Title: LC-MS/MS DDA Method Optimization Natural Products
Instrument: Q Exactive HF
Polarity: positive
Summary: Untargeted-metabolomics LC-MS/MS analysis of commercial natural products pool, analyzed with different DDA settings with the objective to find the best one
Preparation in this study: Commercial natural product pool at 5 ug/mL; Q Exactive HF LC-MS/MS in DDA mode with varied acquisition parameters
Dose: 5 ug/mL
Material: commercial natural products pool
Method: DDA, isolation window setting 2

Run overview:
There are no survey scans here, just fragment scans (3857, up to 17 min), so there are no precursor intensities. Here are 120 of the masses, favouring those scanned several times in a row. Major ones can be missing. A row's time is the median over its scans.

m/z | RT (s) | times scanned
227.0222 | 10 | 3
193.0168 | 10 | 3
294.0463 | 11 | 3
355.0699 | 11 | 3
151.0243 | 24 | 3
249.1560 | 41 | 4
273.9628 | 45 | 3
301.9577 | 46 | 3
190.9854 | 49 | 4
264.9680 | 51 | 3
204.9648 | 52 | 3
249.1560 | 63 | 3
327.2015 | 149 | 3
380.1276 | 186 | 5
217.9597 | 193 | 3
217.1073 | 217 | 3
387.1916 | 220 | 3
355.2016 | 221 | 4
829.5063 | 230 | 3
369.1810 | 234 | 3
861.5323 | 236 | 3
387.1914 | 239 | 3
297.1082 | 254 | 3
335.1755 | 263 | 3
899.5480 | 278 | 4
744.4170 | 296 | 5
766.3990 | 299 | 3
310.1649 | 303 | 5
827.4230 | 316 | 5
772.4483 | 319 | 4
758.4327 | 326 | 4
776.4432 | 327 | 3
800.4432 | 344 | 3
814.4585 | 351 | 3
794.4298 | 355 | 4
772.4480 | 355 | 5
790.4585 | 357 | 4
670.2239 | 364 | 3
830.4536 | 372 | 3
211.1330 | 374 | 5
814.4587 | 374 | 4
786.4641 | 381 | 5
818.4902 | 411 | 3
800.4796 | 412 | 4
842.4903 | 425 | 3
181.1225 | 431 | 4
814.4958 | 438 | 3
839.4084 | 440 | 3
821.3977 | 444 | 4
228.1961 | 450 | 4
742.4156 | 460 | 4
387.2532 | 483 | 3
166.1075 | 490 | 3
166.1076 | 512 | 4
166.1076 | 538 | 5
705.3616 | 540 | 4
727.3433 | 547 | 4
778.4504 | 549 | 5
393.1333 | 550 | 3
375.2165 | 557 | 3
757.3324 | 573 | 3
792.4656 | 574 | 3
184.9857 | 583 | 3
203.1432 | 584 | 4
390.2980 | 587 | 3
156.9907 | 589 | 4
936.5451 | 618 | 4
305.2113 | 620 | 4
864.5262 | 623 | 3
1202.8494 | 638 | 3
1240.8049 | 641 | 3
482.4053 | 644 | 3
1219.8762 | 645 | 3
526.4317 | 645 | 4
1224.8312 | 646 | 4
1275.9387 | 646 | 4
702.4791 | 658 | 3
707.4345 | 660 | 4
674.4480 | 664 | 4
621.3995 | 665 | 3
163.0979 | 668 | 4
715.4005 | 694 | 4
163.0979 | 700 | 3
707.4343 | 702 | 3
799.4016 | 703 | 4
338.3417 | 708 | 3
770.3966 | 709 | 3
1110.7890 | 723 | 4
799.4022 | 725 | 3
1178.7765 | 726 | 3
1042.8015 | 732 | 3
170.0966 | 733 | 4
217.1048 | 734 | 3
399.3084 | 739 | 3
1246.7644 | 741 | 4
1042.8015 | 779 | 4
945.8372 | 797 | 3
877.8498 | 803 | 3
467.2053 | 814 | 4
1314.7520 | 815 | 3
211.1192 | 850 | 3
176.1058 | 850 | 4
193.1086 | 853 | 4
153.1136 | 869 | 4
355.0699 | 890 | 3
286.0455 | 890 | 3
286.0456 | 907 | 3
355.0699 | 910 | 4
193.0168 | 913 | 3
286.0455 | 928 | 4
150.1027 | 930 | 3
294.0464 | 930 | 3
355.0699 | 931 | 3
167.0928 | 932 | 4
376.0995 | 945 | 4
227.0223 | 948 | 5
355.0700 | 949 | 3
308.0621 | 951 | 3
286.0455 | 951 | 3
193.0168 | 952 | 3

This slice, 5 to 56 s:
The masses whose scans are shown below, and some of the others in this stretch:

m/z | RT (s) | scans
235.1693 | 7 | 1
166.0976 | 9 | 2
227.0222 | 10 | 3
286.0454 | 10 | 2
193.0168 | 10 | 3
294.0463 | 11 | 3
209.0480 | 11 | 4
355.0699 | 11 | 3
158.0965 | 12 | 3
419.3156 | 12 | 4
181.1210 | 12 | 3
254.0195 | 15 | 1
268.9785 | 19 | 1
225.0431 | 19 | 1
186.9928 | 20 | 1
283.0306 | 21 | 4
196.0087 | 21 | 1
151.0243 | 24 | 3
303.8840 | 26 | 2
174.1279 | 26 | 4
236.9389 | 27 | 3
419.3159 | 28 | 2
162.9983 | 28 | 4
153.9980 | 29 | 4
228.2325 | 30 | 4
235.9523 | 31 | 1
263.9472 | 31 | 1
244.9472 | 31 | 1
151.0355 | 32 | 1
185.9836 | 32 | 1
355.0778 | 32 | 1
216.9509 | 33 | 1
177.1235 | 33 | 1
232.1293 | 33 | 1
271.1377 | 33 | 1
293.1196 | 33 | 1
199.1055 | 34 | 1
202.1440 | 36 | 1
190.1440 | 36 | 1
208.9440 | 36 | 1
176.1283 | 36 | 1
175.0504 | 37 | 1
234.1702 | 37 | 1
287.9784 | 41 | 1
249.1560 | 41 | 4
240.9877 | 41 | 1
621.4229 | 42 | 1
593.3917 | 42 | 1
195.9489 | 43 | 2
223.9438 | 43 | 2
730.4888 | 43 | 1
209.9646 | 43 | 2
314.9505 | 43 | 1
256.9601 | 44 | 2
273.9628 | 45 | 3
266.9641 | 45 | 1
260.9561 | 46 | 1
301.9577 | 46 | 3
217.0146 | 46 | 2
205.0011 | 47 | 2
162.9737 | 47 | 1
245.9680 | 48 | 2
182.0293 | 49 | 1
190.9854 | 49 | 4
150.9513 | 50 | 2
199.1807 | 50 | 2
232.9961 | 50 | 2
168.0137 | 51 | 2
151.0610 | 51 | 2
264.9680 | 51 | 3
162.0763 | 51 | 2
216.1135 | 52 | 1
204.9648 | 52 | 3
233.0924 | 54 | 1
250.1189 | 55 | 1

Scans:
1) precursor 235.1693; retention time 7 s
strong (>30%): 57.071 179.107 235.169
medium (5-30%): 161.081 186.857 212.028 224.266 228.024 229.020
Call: Tentatively 3,5-Ditert-butyl-4-hydroxybenzaldehyde, CC(C)(C)c1cc(C=O)cc(C(C)(C)C)c1O (C15H22O2, [M+H]+).
Possible structures for C15H22O2 [M+H]+ (probability): 3,5-Ditert-butyl-4-hydroxybenzaldehyde, CC(C)(C)c1cc(C=O)cc(C(C)(C)C)c1O: 53%; 3,5-Di-tert-butylsalicylaldehyde, CC(C)(C)c1cc(C=O)c(O)c(C(C)(C)C)c1: 6%; none of these: 41%
Fragment ions: 235.169: C15H23O2+ precursor; 179.107: C11H15O2+ (loss of C4H8); 57.071: C4H9+ (loss of C11H14O2)

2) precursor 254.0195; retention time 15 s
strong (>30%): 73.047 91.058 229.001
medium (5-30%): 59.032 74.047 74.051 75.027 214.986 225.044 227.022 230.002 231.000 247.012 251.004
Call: Likely metal adduct ion.

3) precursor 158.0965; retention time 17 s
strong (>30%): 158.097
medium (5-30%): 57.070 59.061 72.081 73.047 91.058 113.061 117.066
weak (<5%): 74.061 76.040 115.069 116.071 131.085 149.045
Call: Best ion formula, uncertain: C11H12N+. Possibly formed in the source.

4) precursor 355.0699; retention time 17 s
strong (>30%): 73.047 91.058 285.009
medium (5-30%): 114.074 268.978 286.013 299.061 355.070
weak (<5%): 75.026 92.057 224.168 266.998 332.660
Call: Likely siloxane background ion.

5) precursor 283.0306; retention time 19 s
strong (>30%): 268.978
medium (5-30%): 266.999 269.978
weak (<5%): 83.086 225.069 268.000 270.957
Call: Likely inorganic or metal-containing ion.

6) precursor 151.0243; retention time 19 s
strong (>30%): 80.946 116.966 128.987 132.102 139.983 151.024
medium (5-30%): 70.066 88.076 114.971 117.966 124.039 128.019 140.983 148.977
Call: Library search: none. Formula: undetermined.

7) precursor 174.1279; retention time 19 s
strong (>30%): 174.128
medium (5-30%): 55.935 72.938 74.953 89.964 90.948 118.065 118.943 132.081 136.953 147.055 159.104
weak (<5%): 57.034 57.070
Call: Ion formula C12H16N+; adduct and structure open.

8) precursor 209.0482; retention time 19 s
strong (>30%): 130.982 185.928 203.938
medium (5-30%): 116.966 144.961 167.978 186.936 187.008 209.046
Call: Likely inorganic or metal-containing ion. This scan alone may not settle the call.

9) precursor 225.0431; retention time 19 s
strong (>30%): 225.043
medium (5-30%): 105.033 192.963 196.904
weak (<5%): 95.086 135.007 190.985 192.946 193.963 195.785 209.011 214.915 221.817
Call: Likely inorganic or metal-containing ion.

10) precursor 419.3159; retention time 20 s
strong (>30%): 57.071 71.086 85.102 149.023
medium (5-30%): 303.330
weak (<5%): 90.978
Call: C26H43O4+; most likely C26H42O4 as [M+H]+. No structure assigned. Likely class: Benzene and substituted derivatives.
Fragment ions: 149.023: C8H5O3+; 85.102: C6H13+; 71.086: C5H11+; 57.071: C4H9+

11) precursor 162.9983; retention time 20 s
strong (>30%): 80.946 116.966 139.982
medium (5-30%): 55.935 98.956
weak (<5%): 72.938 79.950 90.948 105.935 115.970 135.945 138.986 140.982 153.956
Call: Likely inorganic or metal-containing ion.

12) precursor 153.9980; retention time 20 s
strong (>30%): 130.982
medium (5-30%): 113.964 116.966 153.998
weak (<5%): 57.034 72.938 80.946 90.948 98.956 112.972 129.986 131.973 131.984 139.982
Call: Likely inorganic or metal-containing ion.

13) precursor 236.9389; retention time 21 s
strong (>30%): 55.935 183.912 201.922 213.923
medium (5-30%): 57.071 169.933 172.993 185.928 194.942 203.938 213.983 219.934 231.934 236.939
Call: Likely inorganic or metal-containing ion.

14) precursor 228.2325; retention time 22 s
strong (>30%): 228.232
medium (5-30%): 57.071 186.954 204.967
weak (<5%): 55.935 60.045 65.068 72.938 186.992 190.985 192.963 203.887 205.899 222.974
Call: Best ion formula, uncertain: C14H30NO+.

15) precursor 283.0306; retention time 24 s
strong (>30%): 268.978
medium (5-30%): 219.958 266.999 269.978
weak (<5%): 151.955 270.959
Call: Likely inorganic or metal-containing ion.

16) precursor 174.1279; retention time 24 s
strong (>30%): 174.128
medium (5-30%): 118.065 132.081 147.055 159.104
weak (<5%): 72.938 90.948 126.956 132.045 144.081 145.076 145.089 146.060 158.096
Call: Tentatively 2,2,4-Trimethyl-1,2-dihydroquinoline, CC1=CC(C)(C)Nc2ccccc21 (C12H15N, [M+H]+).
Possible structures for C12H15N [M+H]+ (probability): 2,2,4-Trimethyl-1,2-dihydroquinoline, CC1=CC(C)(C)Nc2ccccc21: 54%; none of these: 46%
Fragment ions: 174.128: C12H16N+ precursor; 159.104: C11H13N+•; 158.096: C11H12N+ (loss of CH4); 145.089: C10H11N+•; 144.081: C10H10N+ (loss of C2H6); 132.081: C9H10N+ (loss of C3H6); 118.065: C8H8N+ (loss of C4H8)

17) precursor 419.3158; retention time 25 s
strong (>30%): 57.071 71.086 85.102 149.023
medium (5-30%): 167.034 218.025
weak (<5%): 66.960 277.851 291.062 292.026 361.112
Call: C26H43O4+; most likely C26H42O4 as [M+H]+. No structure assigned. Likely class: Benzene and substituted derivatives.
Fragment ions: 167.034: C8H7O4+; 149.023: C8H5O3+; 85.102: C6H13+; 71.086: C5H11+; 57.071: C4H9+

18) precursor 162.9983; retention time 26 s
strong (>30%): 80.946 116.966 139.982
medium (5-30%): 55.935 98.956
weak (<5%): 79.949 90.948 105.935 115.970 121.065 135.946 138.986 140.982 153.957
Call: Likely inorganic or metal-containing ion.

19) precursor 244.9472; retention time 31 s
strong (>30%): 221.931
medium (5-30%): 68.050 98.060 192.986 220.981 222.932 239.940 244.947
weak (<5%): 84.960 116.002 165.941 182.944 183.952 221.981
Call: Likely inorganic or metal-containing ion.

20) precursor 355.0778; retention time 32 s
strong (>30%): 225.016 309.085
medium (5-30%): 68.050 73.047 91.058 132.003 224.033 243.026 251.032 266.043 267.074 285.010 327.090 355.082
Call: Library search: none. Formula candidates: C15H19N2O4S2+ 0.13.

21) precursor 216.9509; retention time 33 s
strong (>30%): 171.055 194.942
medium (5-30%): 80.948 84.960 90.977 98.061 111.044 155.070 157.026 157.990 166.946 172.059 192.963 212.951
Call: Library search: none. Formula: undetermined.

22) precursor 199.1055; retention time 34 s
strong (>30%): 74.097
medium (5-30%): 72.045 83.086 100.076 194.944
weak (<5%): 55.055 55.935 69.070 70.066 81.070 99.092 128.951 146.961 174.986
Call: Ion formula C7H16N2NaO3+; adduct and structure open. Likely class: Carboxylic acids and derivatives. Another ion of the same compound would help confirm this.
Fragment ions: 100.076: C5H10NO+ (loss of C2H6NNaO2); 83.086: C6H11+ (loss of CH5N2NaO3); 74.097: C4H12N+ (loss of C3H4NNaO3); 72.045: C3H6NO+ (loss of C4H10NNaO2)

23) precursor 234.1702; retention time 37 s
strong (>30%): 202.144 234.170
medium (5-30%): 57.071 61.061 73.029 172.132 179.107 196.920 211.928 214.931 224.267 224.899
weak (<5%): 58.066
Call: Best ion formula, uncertain: C11H24NO4+. The call may need more than this one scan.
Fragment ions: 234.170: C11H24NO4+ precursor; 202.144: C10H20NO3+ (loss of CH4O); 73.029: C3H5O2+ (loss of C8H19NO2); 58.066: C3H8N+ (loss of C8H16O4); 57.071: C4H9+ (loss of C7H15NO4)

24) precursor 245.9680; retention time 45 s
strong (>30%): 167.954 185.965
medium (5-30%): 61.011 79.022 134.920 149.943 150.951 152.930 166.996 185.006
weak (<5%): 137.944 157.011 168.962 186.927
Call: Likely inorganic or metal-containing ion.

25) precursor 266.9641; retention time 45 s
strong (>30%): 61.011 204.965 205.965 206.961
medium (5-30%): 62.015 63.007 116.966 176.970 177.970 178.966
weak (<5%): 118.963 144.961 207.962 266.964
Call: Likely inorganic or metal-containing ion.

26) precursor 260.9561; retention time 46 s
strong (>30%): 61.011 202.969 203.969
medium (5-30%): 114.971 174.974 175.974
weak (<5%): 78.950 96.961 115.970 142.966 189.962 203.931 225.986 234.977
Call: Likely inorganic or metal-containing ion.

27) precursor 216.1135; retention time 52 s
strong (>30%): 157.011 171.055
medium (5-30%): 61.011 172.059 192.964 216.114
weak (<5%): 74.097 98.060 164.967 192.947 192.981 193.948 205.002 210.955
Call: Best ion formula, uncertain: C12H14N3O+.
Fragment ions: 216.114: C12H14N3O+ precursor; 171.055: C10H7N2O+ (loss of C2H7N)

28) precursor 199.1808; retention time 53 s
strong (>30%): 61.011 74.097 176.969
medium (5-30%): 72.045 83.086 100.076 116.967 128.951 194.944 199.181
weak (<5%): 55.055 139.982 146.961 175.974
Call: C11H23N2O+; most likely C11H22N2O as [M+H]+. No structure assigned. This scan alone may not settle the call.
Possible structures for C11H22N2O [M+H]+ (probability): 3-cyclohexyl-1,1-diethylurea, CCN(CC)C(=O)NC1CCCCC1: 18%; none of these: 82%
Fragment ions: 199.181: C11H23N2O+ precursor; 100.076: C5H10NO+ (loss of C6H13N); 83.086: C6H11+ (loss of C5H12N2O); 74.097: C4H12N+ (loss of C7H11NO); 72.045: C3H6NO+ (loss of C8H17N)

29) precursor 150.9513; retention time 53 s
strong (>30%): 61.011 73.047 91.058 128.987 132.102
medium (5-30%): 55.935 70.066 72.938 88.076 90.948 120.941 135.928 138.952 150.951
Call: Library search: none. Formula: undetermined. Mass differences fit CH2O to 120.941.

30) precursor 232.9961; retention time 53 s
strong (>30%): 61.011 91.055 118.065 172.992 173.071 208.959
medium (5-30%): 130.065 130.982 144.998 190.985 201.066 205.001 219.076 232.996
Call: Likely inorganic or metal-containing ion. This scan alone may not settle the call.

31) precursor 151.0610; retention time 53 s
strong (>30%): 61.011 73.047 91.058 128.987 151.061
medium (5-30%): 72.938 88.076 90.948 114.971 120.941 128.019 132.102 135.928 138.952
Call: Best ion formula, uncertain: C6H15S2+.

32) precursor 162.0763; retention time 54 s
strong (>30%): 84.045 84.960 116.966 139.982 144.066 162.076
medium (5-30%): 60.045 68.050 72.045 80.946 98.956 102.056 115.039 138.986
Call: Ion formula C6H12NO4+; adduct and structure open. Some main peaks are unassigned, so the spectrum may be mixed.

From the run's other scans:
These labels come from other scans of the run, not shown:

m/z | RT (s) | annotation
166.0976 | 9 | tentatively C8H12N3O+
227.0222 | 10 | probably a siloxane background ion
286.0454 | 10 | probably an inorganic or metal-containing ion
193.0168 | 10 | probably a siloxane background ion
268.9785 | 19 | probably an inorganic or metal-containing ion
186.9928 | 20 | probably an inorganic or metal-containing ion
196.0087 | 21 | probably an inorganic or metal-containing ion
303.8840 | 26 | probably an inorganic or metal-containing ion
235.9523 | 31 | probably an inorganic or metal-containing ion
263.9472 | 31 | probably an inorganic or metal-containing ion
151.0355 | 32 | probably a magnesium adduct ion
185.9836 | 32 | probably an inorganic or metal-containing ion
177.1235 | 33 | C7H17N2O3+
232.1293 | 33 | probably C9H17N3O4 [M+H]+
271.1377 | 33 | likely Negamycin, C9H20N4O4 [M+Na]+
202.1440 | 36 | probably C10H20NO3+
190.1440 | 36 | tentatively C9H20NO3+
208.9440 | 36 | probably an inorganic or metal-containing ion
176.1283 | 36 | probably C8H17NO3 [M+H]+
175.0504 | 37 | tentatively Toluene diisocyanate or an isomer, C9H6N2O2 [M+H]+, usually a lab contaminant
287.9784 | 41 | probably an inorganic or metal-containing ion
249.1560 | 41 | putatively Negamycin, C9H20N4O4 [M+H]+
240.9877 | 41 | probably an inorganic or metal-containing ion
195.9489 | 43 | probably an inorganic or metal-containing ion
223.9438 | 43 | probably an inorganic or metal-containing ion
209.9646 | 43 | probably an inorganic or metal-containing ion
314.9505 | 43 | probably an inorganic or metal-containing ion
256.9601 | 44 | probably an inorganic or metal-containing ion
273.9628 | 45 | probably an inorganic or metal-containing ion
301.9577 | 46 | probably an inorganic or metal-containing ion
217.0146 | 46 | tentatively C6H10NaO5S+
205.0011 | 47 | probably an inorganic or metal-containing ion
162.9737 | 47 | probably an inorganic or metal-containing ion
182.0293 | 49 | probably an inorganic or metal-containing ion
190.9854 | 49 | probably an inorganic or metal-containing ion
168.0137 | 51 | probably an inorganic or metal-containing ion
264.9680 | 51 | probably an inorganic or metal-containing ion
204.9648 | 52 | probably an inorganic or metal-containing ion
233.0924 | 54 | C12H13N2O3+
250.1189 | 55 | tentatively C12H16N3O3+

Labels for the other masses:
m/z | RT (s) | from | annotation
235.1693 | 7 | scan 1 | tentatively 3,5-Ditert-butyl-4-hydroxybenzaldehyde, C15H22O2 [M+H]+, usually a lab contaminant
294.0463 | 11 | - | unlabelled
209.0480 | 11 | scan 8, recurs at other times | probably an inorganic or metal-containing ion (perhaps background, or a peak's tail)
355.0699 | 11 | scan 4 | probably a siloxane background ion
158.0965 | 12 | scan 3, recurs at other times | tentatively C11H12N+ (perhaps background, or a peak's tail)
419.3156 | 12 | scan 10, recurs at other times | probably C26H42O4 [M+H]+ (perhaps background, or a peak's tail)
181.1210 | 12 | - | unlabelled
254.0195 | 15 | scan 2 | probably a metal adduct ion
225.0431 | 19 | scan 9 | probably an inorganic or metal-containing ion
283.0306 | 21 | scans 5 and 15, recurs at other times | probably an inorganic or metal-containing ion (perhaps background, or a peak's tail)
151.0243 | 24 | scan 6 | unlabelled
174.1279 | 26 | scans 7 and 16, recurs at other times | tentatively 2,2,4-Trimethyl-1,2-dihydroquinoline, C12H15N [M+H]+, usually a lab contaminant (perhaps background, or a peak's tail)
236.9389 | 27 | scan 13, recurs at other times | probably an inorganic or metal-containing ion (perhaps background, or a peak's tail)
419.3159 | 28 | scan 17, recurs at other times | probably C26H42O4 [M+H]+ (perhaps background, or a peak's tail)
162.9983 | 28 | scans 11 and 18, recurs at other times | probably an inorganic or metal-containing ion (perhaps background, or a peak's tail)
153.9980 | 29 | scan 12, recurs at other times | probably an inorganic or metal-containing ion (perhaps background, or a peak's tail)
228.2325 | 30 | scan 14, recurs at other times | tentatively C14H30NO+ (perhaps background, or a peak's tail)
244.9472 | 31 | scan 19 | probably an inorganic or metal-containing ion
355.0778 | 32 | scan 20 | unlabelled
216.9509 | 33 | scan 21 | unlabelled
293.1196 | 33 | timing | probably [M+2Na-H]+ of the molecule that gives 271.1377 (likely Negamycin)
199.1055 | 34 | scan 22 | probably C7H16N2NaO3+
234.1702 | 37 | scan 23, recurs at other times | tentatively C11H24NO4+ (perhaps background, or a peak's tail)
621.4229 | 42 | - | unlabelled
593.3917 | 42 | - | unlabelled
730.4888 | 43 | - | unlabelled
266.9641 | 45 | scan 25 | probably an inorganic or metal-containing ion
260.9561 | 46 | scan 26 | probably an inorganic or metal-containing ion
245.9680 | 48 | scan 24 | probably an inorganic or metal-containing ion
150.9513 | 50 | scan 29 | unlabelled
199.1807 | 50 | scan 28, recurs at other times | probably C11H22N2O [M+H]+ (perhaps background, or a peak's tail)
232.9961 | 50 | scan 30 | probably an inorganic or metal-containing ion
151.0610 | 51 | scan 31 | tentatively C6H15S2+
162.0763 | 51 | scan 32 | probably C6H12NO4+ (the spectrum may be mixed)
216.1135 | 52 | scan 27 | tentatively C12H14N3O+

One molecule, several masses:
- At 33 s, 2 masses probably come from one molecule, likely Negamycin (C9H20N4O4): 271.1377 [M+Na]+ and 293.1196 [M+2Na-H]+.